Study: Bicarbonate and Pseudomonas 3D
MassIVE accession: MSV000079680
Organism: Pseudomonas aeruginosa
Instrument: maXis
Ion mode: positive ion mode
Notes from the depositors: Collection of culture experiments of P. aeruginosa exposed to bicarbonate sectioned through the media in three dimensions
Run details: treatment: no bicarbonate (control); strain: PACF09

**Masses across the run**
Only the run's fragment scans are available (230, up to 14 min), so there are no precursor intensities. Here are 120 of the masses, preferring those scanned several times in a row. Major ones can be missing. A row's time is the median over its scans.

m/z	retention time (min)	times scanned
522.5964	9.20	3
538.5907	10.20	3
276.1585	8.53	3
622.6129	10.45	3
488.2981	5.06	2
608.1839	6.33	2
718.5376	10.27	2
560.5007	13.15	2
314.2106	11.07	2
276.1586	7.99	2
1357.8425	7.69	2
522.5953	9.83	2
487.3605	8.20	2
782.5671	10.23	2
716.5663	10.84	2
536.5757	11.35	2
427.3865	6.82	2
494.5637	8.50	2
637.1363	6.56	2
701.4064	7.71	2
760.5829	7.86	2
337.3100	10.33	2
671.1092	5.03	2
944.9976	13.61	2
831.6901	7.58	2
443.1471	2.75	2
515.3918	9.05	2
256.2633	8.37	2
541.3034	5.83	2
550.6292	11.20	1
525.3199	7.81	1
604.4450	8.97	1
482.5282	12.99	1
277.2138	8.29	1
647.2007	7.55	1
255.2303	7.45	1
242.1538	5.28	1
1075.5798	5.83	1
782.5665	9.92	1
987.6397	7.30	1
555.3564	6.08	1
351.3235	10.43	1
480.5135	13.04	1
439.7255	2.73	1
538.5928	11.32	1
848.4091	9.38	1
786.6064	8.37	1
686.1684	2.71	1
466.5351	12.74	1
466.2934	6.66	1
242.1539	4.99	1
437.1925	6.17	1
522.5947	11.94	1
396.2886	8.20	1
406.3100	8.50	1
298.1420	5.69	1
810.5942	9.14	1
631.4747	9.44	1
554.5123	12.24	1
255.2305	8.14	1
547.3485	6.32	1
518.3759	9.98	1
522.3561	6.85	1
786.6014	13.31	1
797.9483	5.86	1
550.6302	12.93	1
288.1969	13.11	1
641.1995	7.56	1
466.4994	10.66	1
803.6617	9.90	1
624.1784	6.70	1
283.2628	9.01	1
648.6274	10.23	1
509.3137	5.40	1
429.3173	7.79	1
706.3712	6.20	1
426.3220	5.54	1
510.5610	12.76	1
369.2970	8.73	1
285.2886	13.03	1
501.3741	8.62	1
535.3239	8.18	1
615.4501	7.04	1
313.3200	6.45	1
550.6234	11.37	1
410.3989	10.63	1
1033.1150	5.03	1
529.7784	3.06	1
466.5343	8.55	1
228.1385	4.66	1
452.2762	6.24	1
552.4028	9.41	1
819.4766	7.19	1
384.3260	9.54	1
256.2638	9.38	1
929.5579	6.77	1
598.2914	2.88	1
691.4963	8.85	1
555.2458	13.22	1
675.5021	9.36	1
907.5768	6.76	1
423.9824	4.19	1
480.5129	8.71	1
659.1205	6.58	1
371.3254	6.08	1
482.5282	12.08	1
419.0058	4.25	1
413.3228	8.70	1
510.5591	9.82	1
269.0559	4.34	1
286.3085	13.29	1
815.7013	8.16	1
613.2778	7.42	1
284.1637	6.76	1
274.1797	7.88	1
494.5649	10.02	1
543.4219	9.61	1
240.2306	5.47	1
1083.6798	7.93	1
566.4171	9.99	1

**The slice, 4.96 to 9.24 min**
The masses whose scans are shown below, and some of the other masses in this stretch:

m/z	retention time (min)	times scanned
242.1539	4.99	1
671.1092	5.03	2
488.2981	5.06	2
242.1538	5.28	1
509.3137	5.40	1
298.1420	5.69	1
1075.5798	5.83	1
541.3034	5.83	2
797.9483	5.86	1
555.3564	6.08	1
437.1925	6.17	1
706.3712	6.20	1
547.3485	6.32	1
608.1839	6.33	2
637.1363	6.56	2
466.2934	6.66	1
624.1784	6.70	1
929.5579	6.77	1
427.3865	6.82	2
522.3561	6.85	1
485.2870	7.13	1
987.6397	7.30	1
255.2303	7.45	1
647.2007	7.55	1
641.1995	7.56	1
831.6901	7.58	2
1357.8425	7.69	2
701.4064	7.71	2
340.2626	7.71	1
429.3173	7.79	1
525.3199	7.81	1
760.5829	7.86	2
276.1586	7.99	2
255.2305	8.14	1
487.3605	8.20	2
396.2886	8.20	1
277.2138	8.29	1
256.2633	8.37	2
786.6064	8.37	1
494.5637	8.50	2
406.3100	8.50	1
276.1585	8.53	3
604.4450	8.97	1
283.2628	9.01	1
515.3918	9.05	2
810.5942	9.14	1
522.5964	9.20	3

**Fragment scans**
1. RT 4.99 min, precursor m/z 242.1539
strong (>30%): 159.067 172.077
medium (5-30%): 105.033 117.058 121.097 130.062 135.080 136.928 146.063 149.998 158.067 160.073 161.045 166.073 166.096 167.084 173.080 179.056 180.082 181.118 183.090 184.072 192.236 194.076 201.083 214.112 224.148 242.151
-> Composition C16H20NO+; not identified further. Some main peaks are unassigned, so the spectrum may be mixed.

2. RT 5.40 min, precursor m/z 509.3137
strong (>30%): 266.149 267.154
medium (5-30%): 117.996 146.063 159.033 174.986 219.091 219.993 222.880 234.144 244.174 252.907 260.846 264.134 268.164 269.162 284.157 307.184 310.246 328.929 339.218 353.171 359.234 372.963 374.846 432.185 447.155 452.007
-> Composition C32H42N2NaO2+; not identified further. This ion alone may not settle the call. Estimated probability 0.95.
Peak formulas, by exact mass: 219.091 = C15H11N2+; 264.134 = C16H19NNaO+; 266.149 = C16H21NNaO+; 269.162 = C15H22N2NaO+; 284.157 = C22H20+•

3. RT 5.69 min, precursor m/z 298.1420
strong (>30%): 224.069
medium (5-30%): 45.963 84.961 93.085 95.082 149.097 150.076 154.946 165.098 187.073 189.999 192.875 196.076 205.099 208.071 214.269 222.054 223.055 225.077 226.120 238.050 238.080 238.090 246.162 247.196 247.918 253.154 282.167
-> Best ion formula, uncertain: C18H20NO3+. This scan alone may not settle the call. Estimated probability 0.75.
Peak formulas, by exact mass: 149.097 = C10H13O+; 196.076 = C13H10NO+; 205.099 = C16H13+; 224.069 = C14H10NO2+; 225.077 = C14H11NO2+•

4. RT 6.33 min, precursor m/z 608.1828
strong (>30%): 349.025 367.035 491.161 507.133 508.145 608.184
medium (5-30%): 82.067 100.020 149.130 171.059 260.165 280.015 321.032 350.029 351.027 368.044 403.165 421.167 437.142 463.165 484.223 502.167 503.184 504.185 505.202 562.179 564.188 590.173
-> Neutral losses: H2O to 590.173, CH2O2 to 562.179.

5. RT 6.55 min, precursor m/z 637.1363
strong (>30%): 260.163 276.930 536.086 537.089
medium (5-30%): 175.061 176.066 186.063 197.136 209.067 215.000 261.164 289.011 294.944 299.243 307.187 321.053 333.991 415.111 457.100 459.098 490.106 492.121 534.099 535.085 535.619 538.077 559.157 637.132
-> Tentative formulas, best first: C20H31N4NaO16P+, score 0.09.

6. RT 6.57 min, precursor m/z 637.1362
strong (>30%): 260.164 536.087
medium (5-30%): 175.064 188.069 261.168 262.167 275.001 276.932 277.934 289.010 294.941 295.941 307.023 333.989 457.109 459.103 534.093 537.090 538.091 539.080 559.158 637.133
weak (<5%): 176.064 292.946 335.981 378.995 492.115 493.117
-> Tentative formulas, best first: C20H31N4NaO16P+, score 0.13.

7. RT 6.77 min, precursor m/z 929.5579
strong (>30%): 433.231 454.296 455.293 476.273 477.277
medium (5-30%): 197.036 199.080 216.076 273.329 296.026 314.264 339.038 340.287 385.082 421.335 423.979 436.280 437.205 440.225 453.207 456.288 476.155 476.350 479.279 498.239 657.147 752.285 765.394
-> Best ion formula, uncertain: C42H88N2NaO14P2+. This ion alone may not settle the call. Estimated probability 0.71.
Peak formulas, by exact mass: 216.076 = C7H16NNaO3P+

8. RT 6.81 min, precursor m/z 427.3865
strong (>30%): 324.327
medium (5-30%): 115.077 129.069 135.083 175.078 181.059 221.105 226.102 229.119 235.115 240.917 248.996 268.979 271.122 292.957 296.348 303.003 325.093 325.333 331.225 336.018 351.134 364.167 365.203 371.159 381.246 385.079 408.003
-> Best ion formula, uncertain: C25H51N2O3+. This scan alone may not settle the call.

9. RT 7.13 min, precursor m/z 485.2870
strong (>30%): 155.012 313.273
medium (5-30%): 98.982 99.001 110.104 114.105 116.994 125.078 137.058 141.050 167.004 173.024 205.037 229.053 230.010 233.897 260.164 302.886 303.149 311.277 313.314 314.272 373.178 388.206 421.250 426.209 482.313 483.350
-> A weak lead: LPG 16:0, C22H45O9P, [M+H]+.

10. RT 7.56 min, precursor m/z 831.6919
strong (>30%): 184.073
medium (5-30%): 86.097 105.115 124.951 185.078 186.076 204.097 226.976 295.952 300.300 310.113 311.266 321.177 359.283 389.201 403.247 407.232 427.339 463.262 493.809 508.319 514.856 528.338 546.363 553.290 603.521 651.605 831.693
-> Best ion formula, uncertain: C47H96N2O7P+.
Peak formulas, by exact mass: 86.097 = C5H12N+; 184.073 = C5H15NO4P+; 831.693 = C47H96N2O7P+ (precursor)

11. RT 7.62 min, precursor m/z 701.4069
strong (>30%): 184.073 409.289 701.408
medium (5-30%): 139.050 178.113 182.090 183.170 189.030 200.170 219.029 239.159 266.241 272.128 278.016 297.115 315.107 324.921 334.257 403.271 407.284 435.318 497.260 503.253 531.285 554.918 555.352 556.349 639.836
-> Tentative formulas, best first: C41H54FN4O5+, score 0.34. Neutral losses: C6H10O4 to 555.352.

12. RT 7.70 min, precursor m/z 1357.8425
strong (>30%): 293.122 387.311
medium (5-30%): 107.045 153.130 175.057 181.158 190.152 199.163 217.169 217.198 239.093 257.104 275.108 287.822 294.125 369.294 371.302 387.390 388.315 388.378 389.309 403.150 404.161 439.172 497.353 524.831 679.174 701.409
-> Best ion formula, uncertain: C68H125O26+. This scan alone may not settle the call. Estimated probability 0.74.
Candidates for C34H62O13 [2M+H]+, with the chance of each: 0.06 CCCCCCCCCC(CC(=O)OC(CCCCCCC)CC(=O)O)OC1OC(C)C(O)C(O)C1OC1OC(C)C(O)C(O)C1O; 0.04 CCCCCCCCCC(CC(=O)O)OC(=O)CC(CCCCCCC)OC1OC(C)C(O)C(O)C1OC1OC(C)C(O)C(O)C1O; 0.90 something else
Peak formulas, by exact mass: 181.158 = C12H21O+; 239.093 = C12H15O5+; 275.108 = C19H15O2+; 293.122 = C12H21O8+; 387.311 = C22H43O5+; 403.150 = C32H19+; 439.172 = C25H27O7+

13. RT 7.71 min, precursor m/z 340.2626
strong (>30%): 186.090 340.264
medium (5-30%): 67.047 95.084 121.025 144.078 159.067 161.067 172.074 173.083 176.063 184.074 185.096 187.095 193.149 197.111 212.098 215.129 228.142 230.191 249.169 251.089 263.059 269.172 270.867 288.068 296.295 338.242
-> Tentative formulas, best first: C23H34NO+, score 0.66. Top candidate: [M+H]+ of C23H33NO. Assuming C23H34NO+: assigned ions: 230.191 C16H24N+, 186.090 C12H12NO+, 185.096 C13H13O+, 172.074 C11H10NO+, 95.084 C7H11+.

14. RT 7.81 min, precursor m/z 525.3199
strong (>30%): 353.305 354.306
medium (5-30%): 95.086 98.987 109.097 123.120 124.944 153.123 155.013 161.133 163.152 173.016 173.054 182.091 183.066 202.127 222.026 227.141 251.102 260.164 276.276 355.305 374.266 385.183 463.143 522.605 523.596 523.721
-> A weak lead: LPG 19:1, C25H49O9P, [M+H]+. Estimated probability 0.58.
Peak formulas, by exact mass: 95.086 = C7H11+; 161.133 = C12H17+; 183.066 = C9H11O4+; 227.141 = C9H24O4P+; 251.102 = C10H20O5P+; 353.305 = C22H41O3+

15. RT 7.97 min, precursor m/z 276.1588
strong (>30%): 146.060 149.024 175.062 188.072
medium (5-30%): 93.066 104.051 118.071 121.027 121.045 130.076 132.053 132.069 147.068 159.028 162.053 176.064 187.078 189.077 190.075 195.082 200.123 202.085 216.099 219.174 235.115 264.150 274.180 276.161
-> C16H22NO3+; most likely C16H21NO3 as [M+H]+. No structure assigned. Estimated probability 0.81.
Peak formulas, by exact mass: 121.027 = C7H5O2+; 146.060 = C9H8NO+; 147.068 = C9H9NO+•; 149.024 = C8H5O3+; 175.062 = C10H9NO2+•; 202.085 = C12H12NO2+; 276.161 = C16H22NO3+ (precursor)

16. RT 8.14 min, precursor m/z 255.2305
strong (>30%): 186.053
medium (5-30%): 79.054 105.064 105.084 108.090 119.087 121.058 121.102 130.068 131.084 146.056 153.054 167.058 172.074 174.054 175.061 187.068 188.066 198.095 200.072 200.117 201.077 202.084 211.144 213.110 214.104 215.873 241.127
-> Unassigned.

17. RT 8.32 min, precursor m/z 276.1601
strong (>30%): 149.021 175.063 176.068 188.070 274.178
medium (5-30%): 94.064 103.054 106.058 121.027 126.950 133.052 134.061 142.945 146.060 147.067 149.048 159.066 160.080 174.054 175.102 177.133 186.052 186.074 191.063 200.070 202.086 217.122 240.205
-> C16H22NO3+; most likely C16H21NO3 as [M+H]+. No structure assigned. Estimated probability 0.89.
Candidates for C16H21NO3 [M+H]+, with the chance of each: 0.05 3-hydroxy-2-(7-hydroxyheptyl)-1H-quinolin-4-one, OCCCCCCCc1nc2ccccc2c(O)c1O (in silico); 0.05 CCCC(O)CCCc1nc2ccccc2c(O)c1O (in silico); 0.90 something else
Peak formulas, by exact mass: 94.064 = C6H8N+; 103.054 = C8H7+; 121.027 = C7H5O2+; 133.052 = C8H7NO+•; 146.060 = C9H8NO+; 147.067 = C9H9NO+•; 149.048 = C8H7NO2+•; 174.054 = C10H8NO2+; 175.063 = C10H9NO2+•; 188.070 = C11H10NO2+; 202.086 = C12H12NO2+; 217.122 = C14H17O2+

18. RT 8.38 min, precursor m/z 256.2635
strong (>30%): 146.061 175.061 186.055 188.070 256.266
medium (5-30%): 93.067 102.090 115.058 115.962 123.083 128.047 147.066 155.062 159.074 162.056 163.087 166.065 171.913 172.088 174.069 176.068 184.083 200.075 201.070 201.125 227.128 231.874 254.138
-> Best ion formula, uncertain: C16H34NO+. Some main peaks are unassigned, so the spectrum may be mixed.

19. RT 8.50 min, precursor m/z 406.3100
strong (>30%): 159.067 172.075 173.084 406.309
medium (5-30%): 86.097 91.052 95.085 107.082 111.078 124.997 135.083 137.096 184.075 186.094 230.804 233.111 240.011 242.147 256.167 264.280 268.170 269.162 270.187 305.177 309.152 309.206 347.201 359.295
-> Tentative formulas, best first: C28H40NO+, score 0.74. Top candidate: [M+H]+ of C28H39NO. Assuming C28H40NO+: fragments: 268.170 C18H22NO+, 256.167 C17H22NO+, 184.075 C12H10NO+, 172.075 C11H10NO+, 137.096 C9H13O+, 95.085 C7H11+, 86.097 C5H12N+.

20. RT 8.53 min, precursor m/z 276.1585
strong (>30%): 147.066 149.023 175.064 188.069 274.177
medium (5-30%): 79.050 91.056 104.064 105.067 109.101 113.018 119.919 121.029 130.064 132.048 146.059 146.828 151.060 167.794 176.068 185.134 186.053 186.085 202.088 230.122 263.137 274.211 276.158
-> C16H22NO3+; most likely C16H21NO3 as [M+H]+. No structure assigned.

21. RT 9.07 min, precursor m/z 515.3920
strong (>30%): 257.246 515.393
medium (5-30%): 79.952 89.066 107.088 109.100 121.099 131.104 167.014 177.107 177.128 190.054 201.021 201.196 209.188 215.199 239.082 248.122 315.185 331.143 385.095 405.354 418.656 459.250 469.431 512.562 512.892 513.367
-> Not annotated.

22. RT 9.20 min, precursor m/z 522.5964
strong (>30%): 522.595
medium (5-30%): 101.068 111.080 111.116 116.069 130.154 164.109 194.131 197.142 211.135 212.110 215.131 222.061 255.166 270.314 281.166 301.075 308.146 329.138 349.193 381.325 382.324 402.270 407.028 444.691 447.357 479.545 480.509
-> Best ion formula, uncertain: C36H76N+.

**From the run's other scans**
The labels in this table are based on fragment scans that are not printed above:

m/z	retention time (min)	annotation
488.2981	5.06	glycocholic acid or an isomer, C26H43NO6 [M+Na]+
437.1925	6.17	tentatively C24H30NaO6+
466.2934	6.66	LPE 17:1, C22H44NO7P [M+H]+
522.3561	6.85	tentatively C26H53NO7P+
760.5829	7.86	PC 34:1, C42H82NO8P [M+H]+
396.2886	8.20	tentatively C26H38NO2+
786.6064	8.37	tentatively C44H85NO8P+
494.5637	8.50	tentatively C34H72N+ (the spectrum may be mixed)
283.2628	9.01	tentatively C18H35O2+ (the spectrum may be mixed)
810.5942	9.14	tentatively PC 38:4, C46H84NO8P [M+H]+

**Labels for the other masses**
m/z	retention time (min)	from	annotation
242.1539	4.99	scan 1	probably C16H20NO+ (the spectrum may be mixed)
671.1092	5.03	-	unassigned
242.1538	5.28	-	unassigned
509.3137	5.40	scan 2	probably C32H42N2NaO2+
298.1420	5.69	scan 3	tentatively C18H20NO3+
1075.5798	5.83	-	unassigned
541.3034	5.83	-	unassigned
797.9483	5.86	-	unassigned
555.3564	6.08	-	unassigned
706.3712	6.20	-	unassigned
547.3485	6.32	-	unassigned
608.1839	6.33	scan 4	unassigned
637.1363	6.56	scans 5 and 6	unassigned
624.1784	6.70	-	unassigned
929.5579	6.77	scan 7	tentatively C42H88N2NaO14P2+
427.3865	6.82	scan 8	tentatively C25H51N2O3+
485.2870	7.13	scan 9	tentatively LPG 16:0, C22H45O9P [M+H]+
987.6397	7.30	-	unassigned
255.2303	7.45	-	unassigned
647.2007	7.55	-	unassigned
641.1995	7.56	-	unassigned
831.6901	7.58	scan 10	tentatively C47H96N2O7P+
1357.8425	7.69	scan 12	tentatively C68H125O26+
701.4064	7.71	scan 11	unassigned
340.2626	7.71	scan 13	unassigned
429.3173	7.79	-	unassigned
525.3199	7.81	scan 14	tentatively LPG 19:1, C25H49O9P [M+H]+
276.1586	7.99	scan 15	probably C16H21NO3 [M+H]+
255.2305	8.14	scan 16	unassigned
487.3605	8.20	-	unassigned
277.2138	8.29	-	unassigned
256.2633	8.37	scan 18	tentatively C16H34NO+ (the spectrum may be mixed)
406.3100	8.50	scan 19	unassigned
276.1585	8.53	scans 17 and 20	probably C16H21NO3 [M+H]+
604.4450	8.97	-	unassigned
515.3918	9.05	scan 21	unassigned
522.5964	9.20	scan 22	tentatively C36H76N+